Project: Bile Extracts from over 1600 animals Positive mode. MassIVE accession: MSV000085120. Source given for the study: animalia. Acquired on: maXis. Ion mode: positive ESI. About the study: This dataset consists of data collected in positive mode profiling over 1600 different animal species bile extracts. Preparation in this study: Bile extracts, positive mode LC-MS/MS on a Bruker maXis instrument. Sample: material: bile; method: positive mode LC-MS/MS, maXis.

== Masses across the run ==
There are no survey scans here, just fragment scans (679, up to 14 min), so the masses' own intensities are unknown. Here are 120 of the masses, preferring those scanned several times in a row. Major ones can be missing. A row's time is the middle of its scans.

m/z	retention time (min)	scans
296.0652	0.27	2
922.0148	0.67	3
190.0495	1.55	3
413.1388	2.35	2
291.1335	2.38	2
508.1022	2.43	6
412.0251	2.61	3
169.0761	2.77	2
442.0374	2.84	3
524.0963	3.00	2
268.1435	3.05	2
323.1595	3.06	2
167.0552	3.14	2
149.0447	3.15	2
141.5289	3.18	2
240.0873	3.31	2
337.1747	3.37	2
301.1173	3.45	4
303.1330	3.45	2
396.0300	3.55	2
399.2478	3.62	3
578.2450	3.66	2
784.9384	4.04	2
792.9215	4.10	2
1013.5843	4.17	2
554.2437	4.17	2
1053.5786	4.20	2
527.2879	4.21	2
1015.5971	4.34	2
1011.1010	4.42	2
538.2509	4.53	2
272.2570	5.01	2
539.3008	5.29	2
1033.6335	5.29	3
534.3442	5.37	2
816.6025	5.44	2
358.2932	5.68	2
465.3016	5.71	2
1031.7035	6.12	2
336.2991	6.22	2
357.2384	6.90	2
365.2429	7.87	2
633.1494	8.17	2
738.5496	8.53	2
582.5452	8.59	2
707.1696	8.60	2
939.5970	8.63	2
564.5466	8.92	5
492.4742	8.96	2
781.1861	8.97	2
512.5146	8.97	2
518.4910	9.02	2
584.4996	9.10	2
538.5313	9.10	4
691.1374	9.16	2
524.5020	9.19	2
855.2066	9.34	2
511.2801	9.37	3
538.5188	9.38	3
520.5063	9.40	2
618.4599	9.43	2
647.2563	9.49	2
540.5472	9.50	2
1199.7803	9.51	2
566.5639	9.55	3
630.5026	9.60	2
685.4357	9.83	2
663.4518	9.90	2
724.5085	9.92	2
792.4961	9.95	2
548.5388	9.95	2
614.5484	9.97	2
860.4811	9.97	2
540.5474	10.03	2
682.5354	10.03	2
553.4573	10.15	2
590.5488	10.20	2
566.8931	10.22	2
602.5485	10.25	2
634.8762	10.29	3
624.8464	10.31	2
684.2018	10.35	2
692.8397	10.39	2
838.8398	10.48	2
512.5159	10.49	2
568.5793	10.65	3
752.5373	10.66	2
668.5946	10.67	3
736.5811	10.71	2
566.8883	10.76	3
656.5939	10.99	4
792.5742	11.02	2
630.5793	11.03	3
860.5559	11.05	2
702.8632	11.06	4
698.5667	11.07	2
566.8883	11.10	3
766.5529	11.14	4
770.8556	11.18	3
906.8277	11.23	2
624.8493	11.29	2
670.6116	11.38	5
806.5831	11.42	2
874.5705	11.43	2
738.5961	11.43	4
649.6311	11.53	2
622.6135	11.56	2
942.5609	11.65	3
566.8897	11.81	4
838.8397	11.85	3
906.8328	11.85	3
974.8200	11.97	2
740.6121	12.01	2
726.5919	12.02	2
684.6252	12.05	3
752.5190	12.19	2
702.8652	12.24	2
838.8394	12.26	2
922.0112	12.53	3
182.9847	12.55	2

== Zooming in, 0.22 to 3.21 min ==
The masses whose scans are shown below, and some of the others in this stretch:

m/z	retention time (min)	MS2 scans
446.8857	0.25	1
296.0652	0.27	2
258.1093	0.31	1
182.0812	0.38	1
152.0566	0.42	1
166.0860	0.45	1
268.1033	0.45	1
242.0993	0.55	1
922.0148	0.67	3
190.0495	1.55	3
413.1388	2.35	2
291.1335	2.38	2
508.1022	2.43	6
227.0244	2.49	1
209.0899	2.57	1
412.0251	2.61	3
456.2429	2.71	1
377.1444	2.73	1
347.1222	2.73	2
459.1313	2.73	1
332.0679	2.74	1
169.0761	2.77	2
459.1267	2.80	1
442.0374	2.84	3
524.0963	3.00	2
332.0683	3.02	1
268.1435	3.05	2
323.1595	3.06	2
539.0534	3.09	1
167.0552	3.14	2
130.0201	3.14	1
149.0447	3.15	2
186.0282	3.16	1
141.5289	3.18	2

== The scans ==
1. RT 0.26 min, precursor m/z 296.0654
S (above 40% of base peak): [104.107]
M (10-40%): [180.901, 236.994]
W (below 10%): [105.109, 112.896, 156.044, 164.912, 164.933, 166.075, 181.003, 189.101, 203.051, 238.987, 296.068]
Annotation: Precursor loses C3H9N to 236.994. Small ions: 104.107 C5H14NO+. Commonly read as 104.107 (choline), though other structures fit.

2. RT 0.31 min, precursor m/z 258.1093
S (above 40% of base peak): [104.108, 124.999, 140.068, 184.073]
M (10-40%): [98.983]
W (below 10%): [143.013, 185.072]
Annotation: Level 3: C8H20NO6P | [M+H]+ | Glycero-3-phosphocholine or isomer | O(CC(O)CO)P(=O)([O-])OCC[N+](C)(C)C. Belongs to Glycerophospholipids.
Fragment ions:
m/z 184.073 C5H15NO4P+ (C3H6O2 lost)
m/z 124.999 C2H6O4P+ (C6H15NO2 lost)
m/z 104.108 C5H14NO+ (C3H7O5P lost)
m/z 98.983 H4O4P+ (C8H17NO2 lost)

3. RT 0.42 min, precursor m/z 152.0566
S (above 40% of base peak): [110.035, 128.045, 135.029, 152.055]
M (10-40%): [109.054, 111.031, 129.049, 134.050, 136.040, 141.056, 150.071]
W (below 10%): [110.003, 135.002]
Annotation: Level 2: guanine | C5H5N5O | [M+H]+ | Nc1nc(=O)c2[nH]cnc2[nH]1. Belongs to Organoheterocyclic compounds > Imidazopyrimidines.
Fragment ions:
m/z 152.055 C5H6N5O+ (precursor)
m/z 135.029 C5H3N4O+ (NH3 lost)
m/z 110.035 C4H4N3O+ (CH2N2 lost)

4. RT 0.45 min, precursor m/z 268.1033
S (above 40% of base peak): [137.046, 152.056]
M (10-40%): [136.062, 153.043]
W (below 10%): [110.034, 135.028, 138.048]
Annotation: Ion C10H14N5O4+, likely [M+H]+ of C10H13N5O4; structure open. Confidence 0.98.
Fragment ions:
m/z 152.056 C5H6N5O+ (C5H8O3 lost)
m/z 137.046 C5H5N4O+ (C5H9NO3 lost)
m/z 136.062 C5H6N5+ (C5H8O4 lost)
m/z 135.028 C5H3N4O+ (C5H11NO3 lost)

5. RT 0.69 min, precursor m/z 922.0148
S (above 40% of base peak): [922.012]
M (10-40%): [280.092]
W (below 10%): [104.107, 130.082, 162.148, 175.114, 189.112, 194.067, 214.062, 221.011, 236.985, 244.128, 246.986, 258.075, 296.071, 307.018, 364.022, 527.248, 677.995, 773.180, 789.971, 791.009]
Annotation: Precursor loses C5H8O4 to 789.971. Small ions: 162.148 C8H20NO2+, 104.107 C5H14NO+. Commonly read as 104.107 (choline), though other structures fit.

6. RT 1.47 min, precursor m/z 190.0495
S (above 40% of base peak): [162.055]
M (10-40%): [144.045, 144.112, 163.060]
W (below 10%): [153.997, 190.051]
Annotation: Likely Kynurenic acid, O=C(O)c1cc(=O)c2ccccc2[nH]1 (C10H7NO3, [M+H]+). Confidence 0.77. Likely class: Quinolines and derivatives.
Fragment ions:
m/z 190.051 C10H8NO3+ (precursor)
m/z 162.055 C9H8NO2+ (CO lost)
m/z 144.045 C9H6NO+ (CH2O2 lost)
Possible structures for C10H7NO3 [M+H]+ (probability):
Kynurenic acid, O=C(O)c1cc(=O)c2ccccc2[nH]1: 0.77
8-hydroxy-2-quinolinecarboxylic acid, O=C(O)c1ccc2cccc(O)c2n1: 0.05
none of these: 0.18

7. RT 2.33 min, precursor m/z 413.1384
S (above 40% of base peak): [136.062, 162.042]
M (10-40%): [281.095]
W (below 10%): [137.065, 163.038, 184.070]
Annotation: [M+H]+, C15H20N6O8, CC(O)C(NC(=O)Nc1ncnc2c1ncn2C1OC(CO)C(O)C1O)C(=O)O, N6-Threonylcarbamoyladenosine [level 2]. Belongs to Purine nucleosides.
Fragment ions:
m/z 281.095 C9H17N2O8+ (C6H4N4 lost)
m/z 162.042 C6H4N5O+

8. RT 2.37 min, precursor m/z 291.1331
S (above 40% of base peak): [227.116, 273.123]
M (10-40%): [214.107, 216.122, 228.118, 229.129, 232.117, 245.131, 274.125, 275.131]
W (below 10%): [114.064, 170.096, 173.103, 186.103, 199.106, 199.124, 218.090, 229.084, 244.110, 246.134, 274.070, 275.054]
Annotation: Ion C15H19N2O4+, likely [M+H]+ of C15H18N2O4; structure open. Confidence 0.80.
Fragment ions:
m/z 273.123 C15H17N2O3+ (H2O lost)
m/z 229.084 C14H13O3+ (CH6N2O lost)
m/z 227.116 C14H15N2O+ (CH2O2 + H2O lost)
m/z 214.107 C10H16NO4+ (C5H3N lost)
m/z 199.124 C13H15N2+ (C2H4O4 lost)
m/z 199.106 C9H15N2O3+ (C6H4O lost)
m/z 170.096 C12H12N+ (C3H7NO4 lost)

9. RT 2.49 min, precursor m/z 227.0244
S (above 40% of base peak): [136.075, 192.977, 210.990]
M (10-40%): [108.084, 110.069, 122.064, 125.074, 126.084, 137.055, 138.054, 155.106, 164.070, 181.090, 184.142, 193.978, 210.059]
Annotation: Likely inorganic or metal-containing ion. This scan alone may not settle the call. Confidence 0.75.

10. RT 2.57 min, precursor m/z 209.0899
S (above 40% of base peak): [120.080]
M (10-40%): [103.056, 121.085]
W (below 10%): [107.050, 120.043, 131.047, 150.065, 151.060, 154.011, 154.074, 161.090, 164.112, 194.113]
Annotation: Ion C10H13N2O3+, likely [M+H]+ of C10H12N2O3; structure open. Confidence 0.95. Likely class: Carboxylic acids and derivatives.
Fragment ions:
m/z 120.080 C8H10N+ (C2H3NO3 lost)
m/z 120.043 C7H6NO+ (C3H7NO2 lost)
m/z 107.050 C7H7O+ (C3H6N2O2 lost)
m/z 103.056 C8H7+ (C2H6N2O3 lost)
Possible structures for C10H12N2O3 [M+H]+ (probability):
N-carbamoylphenylalanine, NC(=O)NC(Cc1ccccc1)C(=O)O: 0.46
none of these: 0.54

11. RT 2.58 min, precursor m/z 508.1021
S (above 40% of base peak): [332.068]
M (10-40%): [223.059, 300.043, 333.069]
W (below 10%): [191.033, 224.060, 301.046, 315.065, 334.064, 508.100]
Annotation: Best ion formula, uncertain: C21H22N3O10S+. Confidence 0.59.
Fragment ions:
m/z 508.100 C21H22N3O10S+ (precursor)
m/z 332.068 C15H14N3O4S+ (C6H8O6 lost)
m/z 191.033 C10H7O4+

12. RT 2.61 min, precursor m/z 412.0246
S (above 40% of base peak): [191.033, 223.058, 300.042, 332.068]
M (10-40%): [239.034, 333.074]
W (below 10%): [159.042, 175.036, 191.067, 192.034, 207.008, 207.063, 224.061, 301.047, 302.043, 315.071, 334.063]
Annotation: Precursor loses SO3 to 332.068. Ranked ion formulas (unconfirmed): C15H14N3O7S2+ 0.18.

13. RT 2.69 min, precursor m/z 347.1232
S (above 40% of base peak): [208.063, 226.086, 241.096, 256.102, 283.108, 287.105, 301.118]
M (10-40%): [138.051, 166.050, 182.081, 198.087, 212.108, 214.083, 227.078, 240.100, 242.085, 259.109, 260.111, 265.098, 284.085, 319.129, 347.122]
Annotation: Best ion formula, uncertain: C17H19N2O6+. Confidence 0.78.
Fragment ions:
m/z 347.122 C17H19N2O6+ (precursor)
m/z 319.129 C16H19N2O5+ (CO lost)
m/z 301.118 C16H17N2O4+ (CH2O2 lost)
m/z 287.105 C15H15N2O4+ (C2H4O2 lost)
m/z 283.108 C16H15N2O3+ (CH2O2 + H2O lost)
m/z 265.098 C16H13N2O2+
m/z 259.109 C14H15N2O3+ (C3H4O3 lost)
m/z 241.096 C14H13N2O2+ (C3H6O4 lost)
m/z 240.100 C15H14NO2+ (C2H5NO4 lost)
m/z 226.086 C14H12NO2+ (C3H7NO4 lost)
m/z 212.108 C14H14NO+ (C3H5NO5 lost)
m/z 182.081 C9H12NO3+ (C8H7NO3 lost)
m/z 166.050 C8H8NO3+ (C9H11NO3 lost)

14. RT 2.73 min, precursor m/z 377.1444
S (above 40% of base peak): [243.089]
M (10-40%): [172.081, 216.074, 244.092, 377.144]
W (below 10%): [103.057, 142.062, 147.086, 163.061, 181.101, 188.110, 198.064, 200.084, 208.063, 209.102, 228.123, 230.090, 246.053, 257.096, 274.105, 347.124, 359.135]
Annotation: [M+H]+ of C17H20N4O6; best candidate, uncertain: Riboflavin, Cc1cc2nc3c(=O)[nH]c(=O)nc-3n(CC(O)C(O)C(O)CO)c2cc1C. Confidence 0.66. Likely class: Pteridines and derivatives.
Fragment ions:
m/z 359.135 C17H19N4O5+ (H2O lost)
m/z 243.089 C12H11N4O2+ (C5H10O4 lost)
m/z 230.090 C12H12N3O2+ (C5H9NO4 lost)
m/z 228.123 C11H18NO4+ (C6H3N3O2 lost)
m/z 198.064 C11H8N3O+ (C6H13NO5 lost)
m/z 181.101 C14H13+ (C3H8N4O6 lost)
m/z 147.086 C4H11N4O2+
Possible structures for C17H20N4O6 [M+H]+ (probability):
Riboflavin, Cc1cc2nc3c(=O)[nH]c(=O)nc-3n(CC(O)C(O)C(O)CO)c2cc1C: 0.66
Cc1cc2nc(-c3nnco3)c(=O)n(CC(O)C(O)C(O)CO)c2cc1C: 0.08
Cc1cc2nc3[nH]c(=O)n(CC(O)C(O)C(O)CO)c(=O)c3nc2cc1C: 0.05
Cc1cc2nc3c(=O)[nH]c(=O)[nH]c3nc2cc1CCC(O)C(O)C(O)CO: 0.04
none of these: 0.17

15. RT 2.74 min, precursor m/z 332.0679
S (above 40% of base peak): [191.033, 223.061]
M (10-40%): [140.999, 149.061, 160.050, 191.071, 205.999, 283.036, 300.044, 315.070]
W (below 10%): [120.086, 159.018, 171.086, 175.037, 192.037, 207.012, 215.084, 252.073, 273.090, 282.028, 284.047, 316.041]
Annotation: Ion C15H14N3O4S+, likely [M+H]+ of C15H13N3O4S; structure open. Confidence 0.91. Likely class: Benzimidazoles.
Fragment ions:
m/z 316.041 C14H10N3O4S+ (CH4 lost)
m/z 300.044 C14H10N3O3S+ (CH4O lost)
m/z 284.047 C14H10N3O2S+ (CH4O2 lost)
m/z 252.073 C14H10N3O2+ (CH4O2S lost)
m/z 207.012 C10H7O3S+ (C5H7N3O lost)
m/z 191.071 C11H11O3+ (C4H3N3OS lost)
m/z 191.033 C10H7O4+ (C5H7N3S lost)
m/z 160.050 C8H6N3O+ (C7H8O3S lost)
m/z 140.999 C6H5O2S+ (C9H9N3O2 lost)
Possible structures for C15H13N3O4S [M+H]+ (probability):
COC(=O)Nc1nc2ccc(S(=O)c3ccc(O)cc3)cc2[nH]1: 0.15
none of these: 0.85

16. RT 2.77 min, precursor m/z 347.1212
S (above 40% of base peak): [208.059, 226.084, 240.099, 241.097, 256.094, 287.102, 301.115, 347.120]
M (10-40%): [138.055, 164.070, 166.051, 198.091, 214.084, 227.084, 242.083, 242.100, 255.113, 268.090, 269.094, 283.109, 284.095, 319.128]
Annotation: Ion C17H19N2O6+, likely [M+H]+ of C17H18N2O6; structure open. Confidence 0.75.
Fragment ions:
m/z 347.120 C17H19N2O6+ (precursor)
m/z 319.128 C16H19N2O5+ (CO lost)
m/z 301.115 C16H17N2O4+ (CH2O2 lost)
m/z 287.102 C15H15N2O4+ (C2H4O2 lost)
m/z 283.109 C16H15N2O3+ (CH2O2 + H2O lost)
m/z 269.094 C15H13N2O3+ (C2H6O3 lost)
m/z 256.094 C15H14NO3+ (C2H5NO3 lost)
m/z 255.113 C15H15N2O2+ (C2H4O4 lost)
m/z 241.097 C14H13N2O2+ (C3H6O4 lost)
m/z 226.084 C14H12NO2+ (C3H7NO4 lost)
m/z 214.084 C13H12NO2+ (C4H7NO4 lost)
m/z 208.059 C10H10NO4+ (C7H9NO2 lost)
m/z 198.091 C13H12NO+ (C4H7NO5 lost)
m/z 166.051 C8H8NO3+ (C9H11NO3 lost)
m/z 164.070 C9H10NO2+ (C8H9NO4 lost)
m/z 138.055 C7H8NO2+

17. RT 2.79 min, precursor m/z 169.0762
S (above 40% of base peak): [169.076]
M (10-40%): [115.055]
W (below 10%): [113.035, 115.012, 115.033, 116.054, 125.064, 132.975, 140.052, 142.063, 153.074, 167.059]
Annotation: [M+H]+ of C11H8N2; best candidate, uncertain: Norharman, c1ccc2c(c1)[nH]c1cnccc12. Confidence 0.55. Likely class: Indoles and derivatives. This scan alone may not settle the call.
Fragment ions:
m/z 169.076 C11H9N2+ (precursor)
m/z 142.063 C10H8N+ (HCN lost)
m/z 115.055 C9H7+ (C2H2N2 lost)
Possible structures for C11H8N2 [M+H]+ (probability):
Norharman, c1ccc2c(c1)[nH]c1cnccc12: 0.55
5-Carboline, c1ccc2c(c1)[nH]c1ccncc12: 0.04
none of these: 0.41

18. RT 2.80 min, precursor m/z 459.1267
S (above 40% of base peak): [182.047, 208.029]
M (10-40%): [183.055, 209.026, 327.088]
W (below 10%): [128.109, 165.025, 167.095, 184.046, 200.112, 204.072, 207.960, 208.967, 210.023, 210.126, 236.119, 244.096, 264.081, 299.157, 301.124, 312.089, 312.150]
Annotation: [M+H]+ of C16H22N6O8S; best candidate, uncertain: CSc1nc(NC(=O)NC(C(=O)O)C(C)O)c2ncn(C3OC(CO)C(O)C3O)c2n1. Confidence 0.68. Likely class: Purine nucleosides.
Fragment ions:
m/z 312.150 C13H22N5O2S+ (C3HNO6 lost)
m/z 204.072 C5H10N5O4+
Possible structures for C16H22N6O8S [M+H]+ (probability):
CSc1nc(NC(=O)NC(C(=O)O)C(C)O)c2ncn(C3OC(CO)C(O)C3O)c2n1: 0.68
none of these: 0.32

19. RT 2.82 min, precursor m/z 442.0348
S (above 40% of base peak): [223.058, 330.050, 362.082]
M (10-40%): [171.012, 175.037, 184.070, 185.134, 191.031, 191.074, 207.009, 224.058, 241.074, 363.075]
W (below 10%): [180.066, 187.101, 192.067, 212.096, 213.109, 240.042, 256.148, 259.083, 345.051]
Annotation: Precursor loses SO3 to 362.082. Ranked ion formulas (unconfirmed): C18H17ClNO8S+ 0.28.

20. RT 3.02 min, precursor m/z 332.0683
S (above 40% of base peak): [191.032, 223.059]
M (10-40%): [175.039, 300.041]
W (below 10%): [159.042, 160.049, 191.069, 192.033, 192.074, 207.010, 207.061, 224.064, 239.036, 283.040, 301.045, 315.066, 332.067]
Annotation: Ion C15H14N3O4S+, likely [M+H]+ of C15H13N3O4S; structure open. Confidence 0.98. Likely class: Benzimidazoles.
Fragment ions:
m/z 332.067 C15H14N3O4S+ (precursor)
m/z 300.041 C14H10N3O3S+ (CH4O lost)
m/z 207.010 C10H7O3S+ (C5H7N3O lost)
m/z 191.069 C11H11O3+ (C4H3N3OS lost)
m/z 175.039 C10H7O3+ (C5H7N3OS lost)
Possible structures for C15H13N3O4S [M+H]+ (probability):
COC(=O)Nc1nc2ccc(S(=O)c3ccc(O)cc3)cc2[nH]1: 0.15
none of these: 0.85

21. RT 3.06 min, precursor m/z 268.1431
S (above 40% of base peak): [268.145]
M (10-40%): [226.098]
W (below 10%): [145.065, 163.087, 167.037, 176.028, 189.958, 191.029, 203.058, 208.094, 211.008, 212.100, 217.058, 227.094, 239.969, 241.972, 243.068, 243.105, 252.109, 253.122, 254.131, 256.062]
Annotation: Best ion formula, uncertain: C16H18N3O+. This scan alone may not settle the call.

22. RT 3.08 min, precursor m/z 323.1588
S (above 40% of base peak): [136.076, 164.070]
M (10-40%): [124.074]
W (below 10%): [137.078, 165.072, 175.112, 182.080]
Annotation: Best ion formula, uncertain: C16H23N2O5+. Confidence 0.51.
Fragment ions:
m/z 182.080 C9H12NO3+ (C7H11NO2 lost)
m/z 164.070 C9H10NO2+ (C7H13NO3 lost)
m/z 136.076 C8H10NO+ (C8H13NO4 lost)
m/z 124.074 C7H10NO+ (C9H13NO4 lost)

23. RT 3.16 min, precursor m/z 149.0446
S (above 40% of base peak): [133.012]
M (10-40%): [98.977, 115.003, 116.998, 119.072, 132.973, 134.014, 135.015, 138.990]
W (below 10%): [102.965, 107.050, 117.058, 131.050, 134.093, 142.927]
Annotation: Best ion formula, uncertain: C4H6N4NaO+. This scan alone may not settle the call. Much of the strong signal is not assigned to this ion.

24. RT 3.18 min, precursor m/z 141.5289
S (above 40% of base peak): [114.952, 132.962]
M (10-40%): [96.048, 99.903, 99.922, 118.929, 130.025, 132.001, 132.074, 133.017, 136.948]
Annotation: Likely inorganic or metal-containing ion. Confidence 0.80.

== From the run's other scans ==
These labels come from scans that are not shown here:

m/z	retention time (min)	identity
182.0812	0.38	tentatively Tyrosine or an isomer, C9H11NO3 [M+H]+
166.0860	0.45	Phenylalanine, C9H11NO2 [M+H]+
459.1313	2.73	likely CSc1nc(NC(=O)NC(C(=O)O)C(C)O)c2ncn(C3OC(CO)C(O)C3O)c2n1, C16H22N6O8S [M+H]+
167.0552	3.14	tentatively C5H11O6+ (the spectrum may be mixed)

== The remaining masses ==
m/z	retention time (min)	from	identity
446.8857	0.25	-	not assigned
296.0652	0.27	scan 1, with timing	probably [M+K]+ of the molecule that gives 258.1093 (tentatively Glycero-3-phosphocholine or an isomer)
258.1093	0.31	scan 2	tentatively Glycero-3-phosphocholine or an isomer, C8H20NO6P [M+H]+
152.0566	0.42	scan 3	putatively guanine, C5H5N5O [M+H]+
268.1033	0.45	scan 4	probably C10H13N5O4 [M+H]+
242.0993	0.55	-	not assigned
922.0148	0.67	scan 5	not assigned
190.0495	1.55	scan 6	likely Kynurenic acid, C10H7NO3 [M+H]+
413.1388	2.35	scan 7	putatively N6-Threonylcarbamoyladenosine, C15H20N6O8 [M+H]+
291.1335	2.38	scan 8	probably C15H18N2O4 [M+H]+
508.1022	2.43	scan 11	tentatively C21H22N3O10S+
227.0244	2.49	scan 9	probably an inorganic or metal-containing ion
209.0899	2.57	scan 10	probably C10H12N2O3 [M+H]+
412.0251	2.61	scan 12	not assigned
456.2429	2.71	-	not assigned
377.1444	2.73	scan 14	tentatively Riboflavin, C17H20N4O6 [M+H]+
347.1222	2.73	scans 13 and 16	probably C17H18N2O6 [M+H]+
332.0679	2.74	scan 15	probably C15H13N3O4S [M+H]+
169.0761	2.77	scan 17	tentatively Norharman, C11H8N2 [M+H]+
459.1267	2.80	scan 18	tentatively CSc1nc(NC(=O)NC(C(=O)O)C(C)O)c2ncn(C3OC(CO)C(O)C3O)c2n1, C16H22N6O8S [M+H]+
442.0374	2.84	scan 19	not assigned
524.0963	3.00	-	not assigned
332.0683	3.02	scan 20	probably C15H13N3O4S [M+H]+
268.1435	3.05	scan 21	tentatively C16H18N3O+
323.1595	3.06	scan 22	tentatively C16H23N2O5+
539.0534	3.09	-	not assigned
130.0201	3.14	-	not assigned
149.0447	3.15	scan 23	tentatively C4H6N4NaO+ (the spectrum may be mixed)
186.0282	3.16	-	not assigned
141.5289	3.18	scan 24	probably an inorganic or metal-containing ion

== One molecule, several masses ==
- At 0.31 min, 2 masses probably come from one molecule, tentatively Glycero-3-phosphocholine or an isomer (C8H20NO6P): 258.1093 [M+H]+ and 296.0652 [M+K]+.